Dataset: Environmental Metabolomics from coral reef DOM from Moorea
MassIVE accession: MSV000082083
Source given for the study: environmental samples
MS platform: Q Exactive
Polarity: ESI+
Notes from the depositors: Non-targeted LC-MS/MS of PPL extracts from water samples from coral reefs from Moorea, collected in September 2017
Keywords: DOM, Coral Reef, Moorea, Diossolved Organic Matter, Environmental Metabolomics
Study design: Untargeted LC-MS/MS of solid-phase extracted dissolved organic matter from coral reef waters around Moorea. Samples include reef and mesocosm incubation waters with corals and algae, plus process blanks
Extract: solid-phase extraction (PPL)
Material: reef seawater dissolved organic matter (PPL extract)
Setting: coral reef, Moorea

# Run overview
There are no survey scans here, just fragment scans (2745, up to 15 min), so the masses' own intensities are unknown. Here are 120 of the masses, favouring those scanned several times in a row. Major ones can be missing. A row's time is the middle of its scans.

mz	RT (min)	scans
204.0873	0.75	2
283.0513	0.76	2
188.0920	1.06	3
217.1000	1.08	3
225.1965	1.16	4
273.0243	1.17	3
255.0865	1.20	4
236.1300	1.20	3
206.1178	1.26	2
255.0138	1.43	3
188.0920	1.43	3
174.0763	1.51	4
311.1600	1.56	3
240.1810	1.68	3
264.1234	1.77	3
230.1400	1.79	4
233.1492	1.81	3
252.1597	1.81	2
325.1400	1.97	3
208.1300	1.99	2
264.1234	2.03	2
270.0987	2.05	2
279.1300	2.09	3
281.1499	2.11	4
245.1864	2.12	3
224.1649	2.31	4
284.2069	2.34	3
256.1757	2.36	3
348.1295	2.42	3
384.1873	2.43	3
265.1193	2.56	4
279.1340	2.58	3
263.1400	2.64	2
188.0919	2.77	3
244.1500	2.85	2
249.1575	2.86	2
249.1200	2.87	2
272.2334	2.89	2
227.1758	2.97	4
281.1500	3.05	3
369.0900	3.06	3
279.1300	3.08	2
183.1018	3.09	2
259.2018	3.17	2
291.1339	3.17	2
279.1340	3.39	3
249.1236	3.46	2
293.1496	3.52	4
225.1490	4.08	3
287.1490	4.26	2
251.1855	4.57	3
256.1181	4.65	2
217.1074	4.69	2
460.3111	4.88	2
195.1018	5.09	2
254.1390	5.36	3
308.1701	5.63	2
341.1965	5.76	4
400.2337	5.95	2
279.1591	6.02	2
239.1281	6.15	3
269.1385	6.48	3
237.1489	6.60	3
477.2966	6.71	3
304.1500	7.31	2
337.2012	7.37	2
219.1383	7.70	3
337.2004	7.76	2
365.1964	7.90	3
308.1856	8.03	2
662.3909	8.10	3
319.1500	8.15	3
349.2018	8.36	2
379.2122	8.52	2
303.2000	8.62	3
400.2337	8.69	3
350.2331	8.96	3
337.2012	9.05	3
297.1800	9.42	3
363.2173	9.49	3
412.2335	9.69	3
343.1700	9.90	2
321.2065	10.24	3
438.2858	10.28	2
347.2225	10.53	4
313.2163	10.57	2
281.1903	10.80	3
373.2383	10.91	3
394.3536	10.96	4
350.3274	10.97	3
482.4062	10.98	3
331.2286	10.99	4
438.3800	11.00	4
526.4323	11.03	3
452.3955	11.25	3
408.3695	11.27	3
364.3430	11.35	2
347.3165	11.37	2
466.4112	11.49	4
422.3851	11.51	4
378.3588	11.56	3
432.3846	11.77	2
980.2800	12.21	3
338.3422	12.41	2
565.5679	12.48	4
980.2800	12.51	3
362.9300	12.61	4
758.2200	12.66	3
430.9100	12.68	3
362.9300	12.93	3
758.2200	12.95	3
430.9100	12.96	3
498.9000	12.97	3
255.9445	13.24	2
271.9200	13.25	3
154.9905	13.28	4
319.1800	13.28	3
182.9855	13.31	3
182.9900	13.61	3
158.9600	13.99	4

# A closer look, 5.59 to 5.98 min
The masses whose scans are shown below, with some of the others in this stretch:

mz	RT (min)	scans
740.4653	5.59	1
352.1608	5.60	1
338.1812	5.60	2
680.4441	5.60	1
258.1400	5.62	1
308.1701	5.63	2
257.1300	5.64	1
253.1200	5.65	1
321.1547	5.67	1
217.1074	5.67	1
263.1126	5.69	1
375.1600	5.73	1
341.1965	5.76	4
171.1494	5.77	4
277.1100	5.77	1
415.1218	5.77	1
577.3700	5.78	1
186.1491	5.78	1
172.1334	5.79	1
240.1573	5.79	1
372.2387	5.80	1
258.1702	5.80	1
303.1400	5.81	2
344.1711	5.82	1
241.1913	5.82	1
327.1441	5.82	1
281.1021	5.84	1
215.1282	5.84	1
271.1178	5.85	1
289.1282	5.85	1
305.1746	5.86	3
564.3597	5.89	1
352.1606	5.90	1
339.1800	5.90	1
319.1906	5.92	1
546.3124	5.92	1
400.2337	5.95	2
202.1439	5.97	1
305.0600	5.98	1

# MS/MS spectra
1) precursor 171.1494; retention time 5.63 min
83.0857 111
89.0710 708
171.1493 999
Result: Likely formula C9H18N2O ([M+H]+, ion C9H19N2O+).
Peak assignments: 171.1493 C9H19N2O+ precursor; 89.0710 C3H9N2O+; 83.0857 C6H11+
Candidates for C9H18N2O [M+H]+, with the chance of each: 2-amino-N-cyclohexylpropanamide, CC(N)C(=O)NC1CCCCC1 (8%); 2-(methylamino)-N-(1-methylcyclopentyl)acetamide, CNCC(=O)NC1(C)CCCC1 (4%); 1-Cyclohexyl-3-ethylurea, CCNC(=O)NC1CCCCC1 (4%); something else (84%)

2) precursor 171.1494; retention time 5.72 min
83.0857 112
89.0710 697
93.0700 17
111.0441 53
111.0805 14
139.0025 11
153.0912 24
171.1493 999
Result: Likely formula C9H18N2O ([M+H]+, ion C9H19N2O+).
Peak assignments: 171.1493 C9H19N2O+ precursor; 89.0710 C3H9N2O+; 83.0857 C6H11+
Candidates for C9H18N2O [M+H]+, with the chance of each: 3-Cyclohexyl-1,1-dimethylurea, CN(C)C(=O)NC1CCCCC1 (14%); 1-Cyclohexyl-3-ethylurea, CCNC(=O)NC1CCCCC1 (5%); something else (81%)

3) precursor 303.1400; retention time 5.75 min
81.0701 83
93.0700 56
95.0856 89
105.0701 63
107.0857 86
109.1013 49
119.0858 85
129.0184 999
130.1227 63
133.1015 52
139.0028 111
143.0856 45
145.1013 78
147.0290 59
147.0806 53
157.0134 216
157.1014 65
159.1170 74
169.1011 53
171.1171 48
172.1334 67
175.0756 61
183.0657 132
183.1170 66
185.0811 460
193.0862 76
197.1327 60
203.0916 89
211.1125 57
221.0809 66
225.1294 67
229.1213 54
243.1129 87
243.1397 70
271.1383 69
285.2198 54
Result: Small ions: 169.1011 C13H13+, 159.1170 C12H15+, 157.1014 C12H13+, 133.1015 C10H13+, 119.0858 C9H11+, 107.0857 C8H11+, 105.0701 C8H9+, 95.0856 C7H11+, 93.0700 C7H9+, 81.0701 C6H9+.

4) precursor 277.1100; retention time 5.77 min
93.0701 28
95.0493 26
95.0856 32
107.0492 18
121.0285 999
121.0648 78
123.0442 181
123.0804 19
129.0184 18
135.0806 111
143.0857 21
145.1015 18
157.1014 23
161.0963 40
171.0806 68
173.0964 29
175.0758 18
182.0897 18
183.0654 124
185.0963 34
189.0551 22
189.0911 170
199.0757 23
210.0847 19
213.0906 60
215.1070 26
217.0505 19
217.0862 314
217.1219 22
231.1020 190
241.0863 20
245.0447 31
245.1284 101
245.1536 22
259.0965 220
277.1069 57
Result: Likely calcium adduct ion: CaC12H19N3O2+.

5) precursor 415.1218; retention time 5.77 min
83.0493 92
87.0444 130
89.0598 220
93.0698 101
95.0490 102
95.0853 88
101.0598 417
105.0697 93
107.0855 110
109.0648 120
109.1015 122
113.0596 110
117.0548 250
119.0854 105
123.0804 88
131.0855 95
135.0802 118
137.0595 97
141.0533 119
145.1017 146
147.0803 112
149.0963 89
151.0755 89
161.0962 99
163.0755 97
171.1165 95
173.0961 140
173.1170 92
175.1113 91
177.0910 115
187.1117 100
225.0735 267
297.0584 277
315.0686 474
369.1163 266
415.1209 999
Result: Likely formula C16H24O11 ([M+Na]+, ion C16H24NaO11+).
Peak assignments: 415.1209 C16H24NaO11+ precursor; 369.1163 C15H22NaO9+; 315.0686 C11H16NaO9+; 297.0584 C11H14NaO8+; 225.0735 C9H14NaO5+; 187.1117 C13H15O+; 177.0910 C11H13O2+; 175.1113 C12H15O+; 173.1170 C9H17O3+; 173.0961 C12H13O+; 171.1165 C13H15+; 163.0755 C10H11O2+; 161.0962 C11H13O+; 151.0755 C9H11O2+; 149.0963 C10H13O+; 147.0803 C10H11O+; 141.0533 C5H10NaO3+; 137.0595 C8H9O2+; 135.0802 C9H11O+; 123.0804 C8H11O+; 119.0854 C9H11+; 117.0548 C5H9O3+; 113.0596 C6H9O2+; 109.1015 C8H13+; 109.0648 C7H9O+; 107.0855 C8H11+; 105.0697 C8H9+; 101.0598 C5H9O2+; 95.0853 C7H11+; 95.0490 C6H7O+; 93.0698 C7H9+; 89.0598 C4H9O2+; 87.0444 C4H7O2+; 83.0493 C5H7O+

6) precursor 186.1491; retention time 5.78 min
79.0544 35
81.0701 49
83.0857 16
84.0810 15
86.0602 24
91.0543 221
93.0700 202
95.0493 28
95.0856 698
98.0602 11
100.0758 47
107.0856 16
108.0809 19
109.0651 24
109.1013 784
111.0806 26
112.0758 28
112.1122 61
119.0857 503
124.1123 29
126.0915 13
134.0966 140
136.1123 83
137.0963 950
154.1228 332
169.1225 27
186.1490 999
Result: The ion is C10H20NO2+.
Peak assignments: 186.1490 C10H20NO2+ precursor; 154.1228 C9H16NO+; 137.0963 C9H13O+; 136.1123 C9H14N+; 134.0966 C9H12N+; 119.0857 C9H11+; 112.1122 C7H14N+; 109.1013 C8H13+; 100.0758 C5H10NO+; 95.0856 C7H11+; 93.0700 C7H9+; 91.0543 C7H7+; 81.0701 C6H9+

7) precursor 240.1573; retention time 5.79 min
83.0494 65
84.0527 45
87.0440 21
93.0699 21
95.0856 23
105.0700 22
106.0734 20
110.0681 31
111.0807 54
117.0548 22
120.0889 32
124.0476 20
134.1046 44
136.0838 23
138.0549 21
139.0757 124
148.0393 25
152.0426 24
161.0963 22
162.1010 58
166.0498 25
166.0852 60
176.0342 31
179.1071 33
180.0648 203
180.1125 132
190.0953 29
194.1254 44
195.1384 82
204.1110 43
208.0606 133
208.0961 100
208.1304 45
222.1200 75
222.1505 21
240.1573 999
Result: Neutral losses: CH4O to 208.1304. Small ions: 117.0548 C5H9O3+, 87.0440 C4H7O2+.

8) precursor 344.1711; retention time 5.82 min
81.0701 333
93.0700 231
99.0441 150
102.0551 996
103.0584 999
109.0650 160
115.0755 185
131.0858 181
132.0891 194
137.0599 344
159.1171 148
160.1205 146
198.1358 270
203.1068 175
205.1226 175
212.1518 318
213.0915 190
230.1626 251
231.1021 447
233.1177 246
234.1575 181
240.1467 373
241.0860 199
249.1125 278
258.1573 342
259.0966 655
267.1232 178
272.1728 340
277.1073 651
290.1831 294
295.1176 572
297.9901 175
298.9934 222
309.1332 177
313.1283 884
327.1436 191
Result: The ion is C16H26NO7+.
Peak assignments: 327.1436 C16H23O7+; 313.1283 C15H21O7+; 309.1332 C16H21O6+; 295.1176 C15H19O6+; 277.1073 C15H17O5+; 267.1232 C14H19O5+; 259.0966 C15H15O4+; 249.1125 C14H17O4+; 241.0860 C15H13O3+; 233.1177 C14H17O3+; 231.1021 C14H15O3+; 213.0915 C14H13O2+; 205.1226 C13H17O2+; 203.1068 C13H15O2+; 159.1171 C12H15+; 137.0599 C8H9O2+; 115.0755 C6H11O2+; 109.0650 C7H9O+; 99.0441 C5H7O2+; 93.0700 C7H9+; 81.0701 C6H9+

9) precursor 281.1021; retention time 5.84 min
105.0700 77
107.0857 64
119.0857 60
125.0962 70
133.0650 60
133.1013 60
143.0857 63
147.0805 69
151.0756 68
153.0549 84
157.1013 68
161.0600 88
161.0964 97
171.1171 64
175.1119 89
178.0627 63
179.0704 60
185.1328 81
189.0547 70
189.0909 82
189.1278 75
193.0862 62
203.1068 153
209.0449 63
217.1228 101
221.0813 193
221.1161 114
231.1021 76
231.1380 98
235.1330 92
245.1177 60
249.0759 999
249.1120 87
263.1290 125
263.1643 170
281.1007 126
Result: Likely formula C14H16O6 ([M+H]+, ion C14H17O6+).
Peak assignments: 281.1007 C14H17O6+ precursor; 249.0759 C13H13O5+; 221.0813 C12H13O4+; 209.0449 C10H9O5+; 203.1068 C13H15O2+; 193.0862 C11H13O3+; 189.0909 C12H13O2+; 189.0547 C11H9O3+; 179.0704 C10H11O3+; 175.1119 C12H15O+; 161.0964 C11H13O+; 161.0600 C10H9O2+; 157.1013 C12H13+; 153.0549 C8H9O3+; 151.0756 C9H11O2+; 147.0805 C10H11O+; 143.0857 C11H11+; 133.1013 C10H13+; 133.0650 C9H9O+; 125.0962 C8H13O+; 119.0857 C9H11+; 107.0857 C8H11+; 105.0700 C8H9+

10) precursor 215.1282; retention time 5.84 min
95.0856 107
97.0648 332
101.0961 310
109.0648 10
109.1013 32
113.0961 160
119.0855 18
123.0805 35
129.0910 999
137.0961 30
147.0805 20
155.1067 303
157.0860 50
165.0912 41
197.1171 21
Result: The ion is C11H19O4+.
Peak assignments: 165.0912 C10H13O2+; 157.0860 C8H13O3+; 155.1067 C9H15O2+; 129.0910 C7H13O2+; 113.0961 C7H13O+; 101.0961 C6H13O+; 97.0648 C6H9O+; 95.0856 C7H11+

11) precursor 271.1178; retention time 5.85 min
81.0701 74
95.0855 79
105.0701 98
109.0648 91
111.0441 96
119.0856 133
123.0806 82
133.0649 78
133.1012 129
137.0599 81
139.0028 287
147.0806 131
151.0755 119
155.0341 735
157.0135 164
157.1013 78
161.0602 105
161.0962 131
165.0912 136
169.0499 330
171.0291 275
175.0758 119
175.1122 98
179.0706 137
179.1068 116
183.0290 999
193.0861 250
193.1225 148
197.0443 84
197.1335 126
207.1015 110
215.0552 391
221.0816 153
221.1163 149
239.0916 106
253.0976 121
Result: Formula candidates: C13H19O6+ 0.77. Top candidate: [M+H]+ of C13H18O6. Under C13H19O6+: fragment formulas: 239.0916 C12H15O5+, 221.0816 C12H13O4+, 215.0552 C9H11O6+, 207.1015 C12H15O3+, 197.0443 C9H9O5+, 193.1225 C12H17O2+, 193.0861 C11H13O3+, 183.0290 C8H7O5+, 179.1068 C11H15O2+, 179.0706 C10H11O3+, 175.1122 C12H15O+, 175.0758 C11H11O2+, 171.0291 C7H7O5+, 169.0499 C8H9O4+, 165.0912 C10H13O2+, 161.0962 C11H13O+, 161.0602 C10H9O2+, 157.1013 C12H13+, 157.0135 C6H5O5+, 155.0341 C7H7O4+, 151.0755 C9H11O2+, 147.0806 C10H11O+, 137.0599 C8H9O2+, 133.1012 C10H13+, 133.0649 C9H9O+, 123.0806 C8H11O+, 119.0856 C9H11+, 111.0441 C6H7O2+, 109.0648 C7H9O+, 105.0701 C8H9+, 95.0855 C7H11+, 81.0701 C6H9+. Neutral losses: CH4O to 239.0916, C4H8 to 215.0552, CH2O2 + H2O to 207.1015.

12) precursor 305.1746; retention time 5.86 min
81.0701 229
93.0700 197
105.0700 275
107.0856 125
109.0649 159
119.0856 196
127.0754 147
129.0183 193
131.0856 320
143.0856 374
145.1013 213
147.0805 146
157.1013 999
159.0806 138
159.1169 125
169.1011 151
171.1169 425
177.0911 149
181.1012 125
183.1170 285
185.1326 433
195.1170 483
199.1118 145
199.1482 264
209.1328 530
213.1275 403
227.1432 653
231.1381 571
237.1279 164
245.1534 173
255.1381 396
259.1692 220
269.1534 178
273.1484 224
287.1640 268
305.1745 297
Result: The ion is C18H25O4+.
Peak assignments: 305.1745 C18H25O4+ precursor; 287.1640 C18H23O3+; 273.1484 C17H21O3+; 269.1534 C18H21O2+; 259.1692 C17H23O2+; 255.1381 C17H19O2+; 245.1534 C16H21O2+; 237.1279 C17H17O+; 231.1381 C15H19O2+; 227.1432 C16H19O+; 213.1275 C15H17O+; 209.1328 C16H17+; 199.1482 C15H19+; 199.1118 C14H15O+; 195.1170 C15H15+; 185.1326 C14H17+; 183.1170 C14H15+; 177.0911 C11H13O2+; 171.1169 C13H15+; 169.1011 C13H13+; 159.1169 C12H15+; 159.0806 C11H11O+; 157.1013 C12H13+; 147.0805 C10H11O+; 143.0856 C11H11+; 129.0183 C5H5O4+; 127.0754 C7H11O2+; 119.0856 C9H11+; 109.0649 C7H9O+; 107.0856 C8H11+; 105.0700 C8H9+; 93.0700 C7H9+; 81.0701 C6H9+

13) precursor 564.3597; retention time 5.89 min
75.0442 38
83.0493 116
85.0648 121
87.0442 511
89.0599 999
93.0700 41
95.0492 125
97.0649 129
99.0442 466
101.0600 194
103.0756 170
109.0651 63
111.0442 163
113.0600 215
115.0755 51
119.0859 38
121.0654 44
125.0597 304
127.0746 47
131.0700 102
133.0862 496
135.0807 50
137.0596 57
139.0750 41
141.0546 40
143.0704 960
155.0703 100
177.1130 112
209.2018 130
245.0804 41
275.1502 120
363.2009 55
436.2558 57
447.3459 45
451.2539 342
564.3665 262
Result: Likely formula C24H50O13 ([M+NH4]+, ion C24H54NO13+). Likely class: Organooxygen compounds.
Peak assignments: 564.3665 C24H54NO13+ precursor; 451.2539 C21H39O10+; 275.1502 C13H23O6+; 245.0804 C14H13O4+; 177.1130 C8H17O4+; 155.0703 C8H11O3+; 143.0704 C7H11O3+; 141.0546 C7H9O3+; 139.0750 C8H11O2+; 137.0596 C8H9O2+; 135.0807 C9H11O+; 133.0862 C6H13O3+; 131.0700 C6H11O3+; 127.0746 C7H11O2+; 125.0597 C7H9O2+; 121.0654 C8H9O+; 115.0755 C6H11O2+; 113.0600 C6H9O2+; 111.0442 C6H7O2+; 109.0651 C7H9O+; 103.0756 C5H11O2+; 101.0600 C5H9O2+; 99.0442 C5H7O2+; 97.0649 C6H9O+; 95.0492 C6H7O+; 93.0700 C7H9+; 89.0599 C4H9O2+; 87.0442 C4H7O2+; 85.0648 C5H9O+; 83.0493 C5H7O+
Candidates for C24H50O13 [M+NH4]+, with the chance of each: dodecaethylene glycol, OCCOCCOCCOCCOCCOCCOCCOCCOCCOCCOCCOCCO (20%); something else (80%)

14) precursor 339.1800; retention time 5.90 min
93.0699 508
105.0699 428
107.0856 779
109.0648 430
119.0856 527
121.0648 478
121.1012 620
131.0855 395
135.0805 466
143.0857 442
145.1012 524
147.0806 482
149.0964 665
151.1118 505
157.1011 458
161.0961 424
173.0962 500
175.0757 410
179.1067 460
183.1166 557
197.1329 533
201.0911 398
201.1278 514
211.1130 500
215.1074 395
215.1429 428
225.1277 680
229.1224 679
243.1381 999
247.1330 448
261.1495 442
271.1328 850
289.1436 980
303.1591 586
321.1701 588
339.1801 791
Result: Likely formula C18H26O6 ([M+H]+, ion C18H27O6+).
Peak assignments: 339.1801 C18H27O6+ precursor; 321.1701 C18H25O5+; 303.1591 C18H23O4+; 289.1436 C17H21O4+; 271.1328 C17H19O3+; 261.1495 C16H21O3+; 247.1330 C15H19O3+; 243.1381 C16H19O2+; 229.1224 C15H17O2+; 225.1277 C16H17O+; 215.1429 C15H19O+; 211.1130 C15H15O+; 201.1278 C14H17O+; 197.1329 C15H17+; 183.1166 C14H15+; 179.1067 C11H15O2+; 175.0757 C11H11O2+; 173.0962 C12H13O+; 161.0961 C11H13O+; 157.1011 C12H13+; 151.1118 C10H15O+; 149.0964 C10H13O+; 147.0806 C10H11O+; 143.0857 C11H11+; 135.0805 C9H11O+; 121.1012 C9H13+; 121.0648 C8H9O+; 119.0856 C9H11+; 109.0648 C7H9O+; 107.0856 C8H11+; 105.0699 C8H9+; 93.0699 C7H9+

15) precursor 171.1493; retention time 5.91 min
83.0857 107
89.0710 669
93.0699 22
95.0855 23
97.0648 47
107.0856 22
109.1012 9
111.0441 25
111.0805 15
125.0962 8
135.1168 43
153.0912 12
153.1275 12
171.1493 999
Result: Likely formula C9H18N2O ([M+H]+, ion C9H19N2O+).
Peak assignments: 171.1493 C9H19N2O+ precursor; 97.0648 C6H9O+; 89.0710 C3H9N2O+; 83.0857 C6H11+
Candidates for C9H18N2O [M+H]+, with the chance of each: 3-Cyclohexyl-1,1-dimethylurea, CN(C)C(=O)NC1CCCCC1 (14%); 1-Cyclohexyl-3-ethylurea, CCNC(=O)NC1CCCCC1 (5%); something else (81%)

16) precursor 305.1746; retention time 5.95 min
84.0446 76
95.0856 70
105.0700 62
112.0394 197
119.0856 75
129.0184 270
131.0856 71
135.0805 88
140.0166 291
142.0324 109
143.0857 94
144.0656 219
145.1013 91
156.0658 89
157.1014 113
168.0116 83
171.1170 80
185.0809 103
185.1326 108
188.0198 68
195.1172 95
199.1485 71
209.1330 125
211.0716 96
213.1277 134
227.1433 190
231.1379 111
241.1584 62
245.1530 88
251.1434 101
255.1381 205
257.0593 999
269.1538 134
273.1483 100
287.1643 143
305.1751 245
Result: Tentative composition C18H25O4+. A better scan would help confirm this.
Peak assignments: 305.1751 C18H25O4+ precursor; 287.1643 C18H23O3+; 273.1483 C17H21O3+; 269.1538 C18H21O2+; 255.1381 C17H19O2+; 251.1434 C18H19O+; 245.1530 C16H21O2+; 241.1584 C17H21O+; 231.1379 C15H19O2+; 227.1433 C16H19O+; 213.1277 C15H17O+; 209.1330 C16H17+; 199.1485 C15H19+; 195.1172 C15H15+; 185.1326 C14H17+; 185.0809 C9H13O4+; 171.1170 C13H15+; 157.1014 C12H13+; 143.0857 C11H11+; 135.0805 C9H11O+; 129.0184 C5H5O4+; 119.0856 C9H11+; 105.0700 C8H9+; 95.0856 C7H11+

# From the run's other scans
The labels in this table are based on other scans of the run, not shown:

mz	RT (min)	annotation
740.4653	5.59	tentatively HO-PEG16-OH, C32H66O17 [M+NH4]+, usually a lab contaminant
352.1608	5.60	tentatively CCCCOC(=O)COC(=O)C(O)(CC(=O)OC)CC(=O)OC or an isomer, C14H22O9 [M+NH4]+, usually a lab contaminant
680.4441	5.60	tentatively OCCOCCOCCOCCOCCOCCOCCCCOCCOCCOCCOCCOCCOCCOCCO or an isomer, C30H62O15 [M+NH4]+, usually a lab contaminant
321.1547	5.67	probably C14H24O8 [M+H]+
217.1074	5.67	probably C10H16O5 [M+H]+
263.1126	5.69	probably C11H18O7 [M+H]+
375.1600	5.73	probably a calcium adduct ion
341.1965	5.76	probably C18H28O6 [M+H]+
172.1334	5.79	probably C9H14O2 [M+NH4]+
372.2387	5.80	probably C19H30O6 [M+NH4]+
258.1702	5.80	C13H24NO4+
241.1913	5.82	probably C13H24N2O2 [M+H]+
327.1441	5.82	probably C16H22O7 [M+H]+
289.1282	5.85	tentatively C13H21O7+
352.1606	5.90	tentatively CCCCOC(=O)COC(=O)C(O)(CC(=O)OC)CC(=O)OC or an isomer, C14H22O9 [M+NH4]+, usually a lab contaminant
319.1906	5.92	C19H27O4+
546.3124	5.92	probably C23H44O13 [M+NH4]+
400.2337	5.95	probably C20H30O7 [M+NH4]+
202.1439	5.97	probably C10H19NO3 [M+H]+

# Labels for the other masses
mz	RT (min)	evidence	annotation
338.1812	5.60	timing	probably [M+NH4]+ of the molecule that gives 321.1547 (C14H24O8)
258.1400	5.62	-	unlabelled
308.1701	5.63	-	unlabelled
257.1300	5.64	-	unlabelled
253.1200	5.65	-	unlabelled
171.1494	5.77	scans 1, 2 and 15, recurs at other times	probably C9H18N2O [M+H]+ (perhaps background, or a peak's tail)
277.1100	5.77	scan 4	probably a calcium adduct ion
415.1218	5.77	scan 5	probably C16H24O11 [M+Na]+
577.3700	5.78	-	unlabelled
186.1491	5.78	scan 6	C10H20NO2+
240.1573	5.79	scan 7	unlabelled
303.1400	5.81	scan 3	unlabelled
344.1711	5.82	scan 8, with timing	probably [M+NH4]+ of the molecule that gives 327.1441 (C16H22O7)
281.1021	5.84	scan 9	probably C14H16O6 [M+H]+
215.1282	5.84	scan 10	C11H19O4+
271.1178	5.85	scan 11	unlabelled
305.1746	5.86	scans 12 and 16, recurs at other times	C18H25O4+ (perhaps background, or a peak's tail)
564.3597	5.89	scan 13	probably C24H50O13 [M+NH4]+
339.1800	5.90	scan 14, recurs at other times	probably C18H26O6 [M+H]+ (perhaps background, or a peak's tail)
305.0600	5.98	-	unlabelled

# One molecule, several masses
- At 5.67 min, 2 masses probably come from one molecule, C14H24O8: 321.1547 [M+H]+ and 338.1812 [M+NH4]+.
- At 5.82 min, 2 masses probably come from one molecule, C16H22O7: 327.1441 [M+H]+ and 344.1711 [M+NH4]+.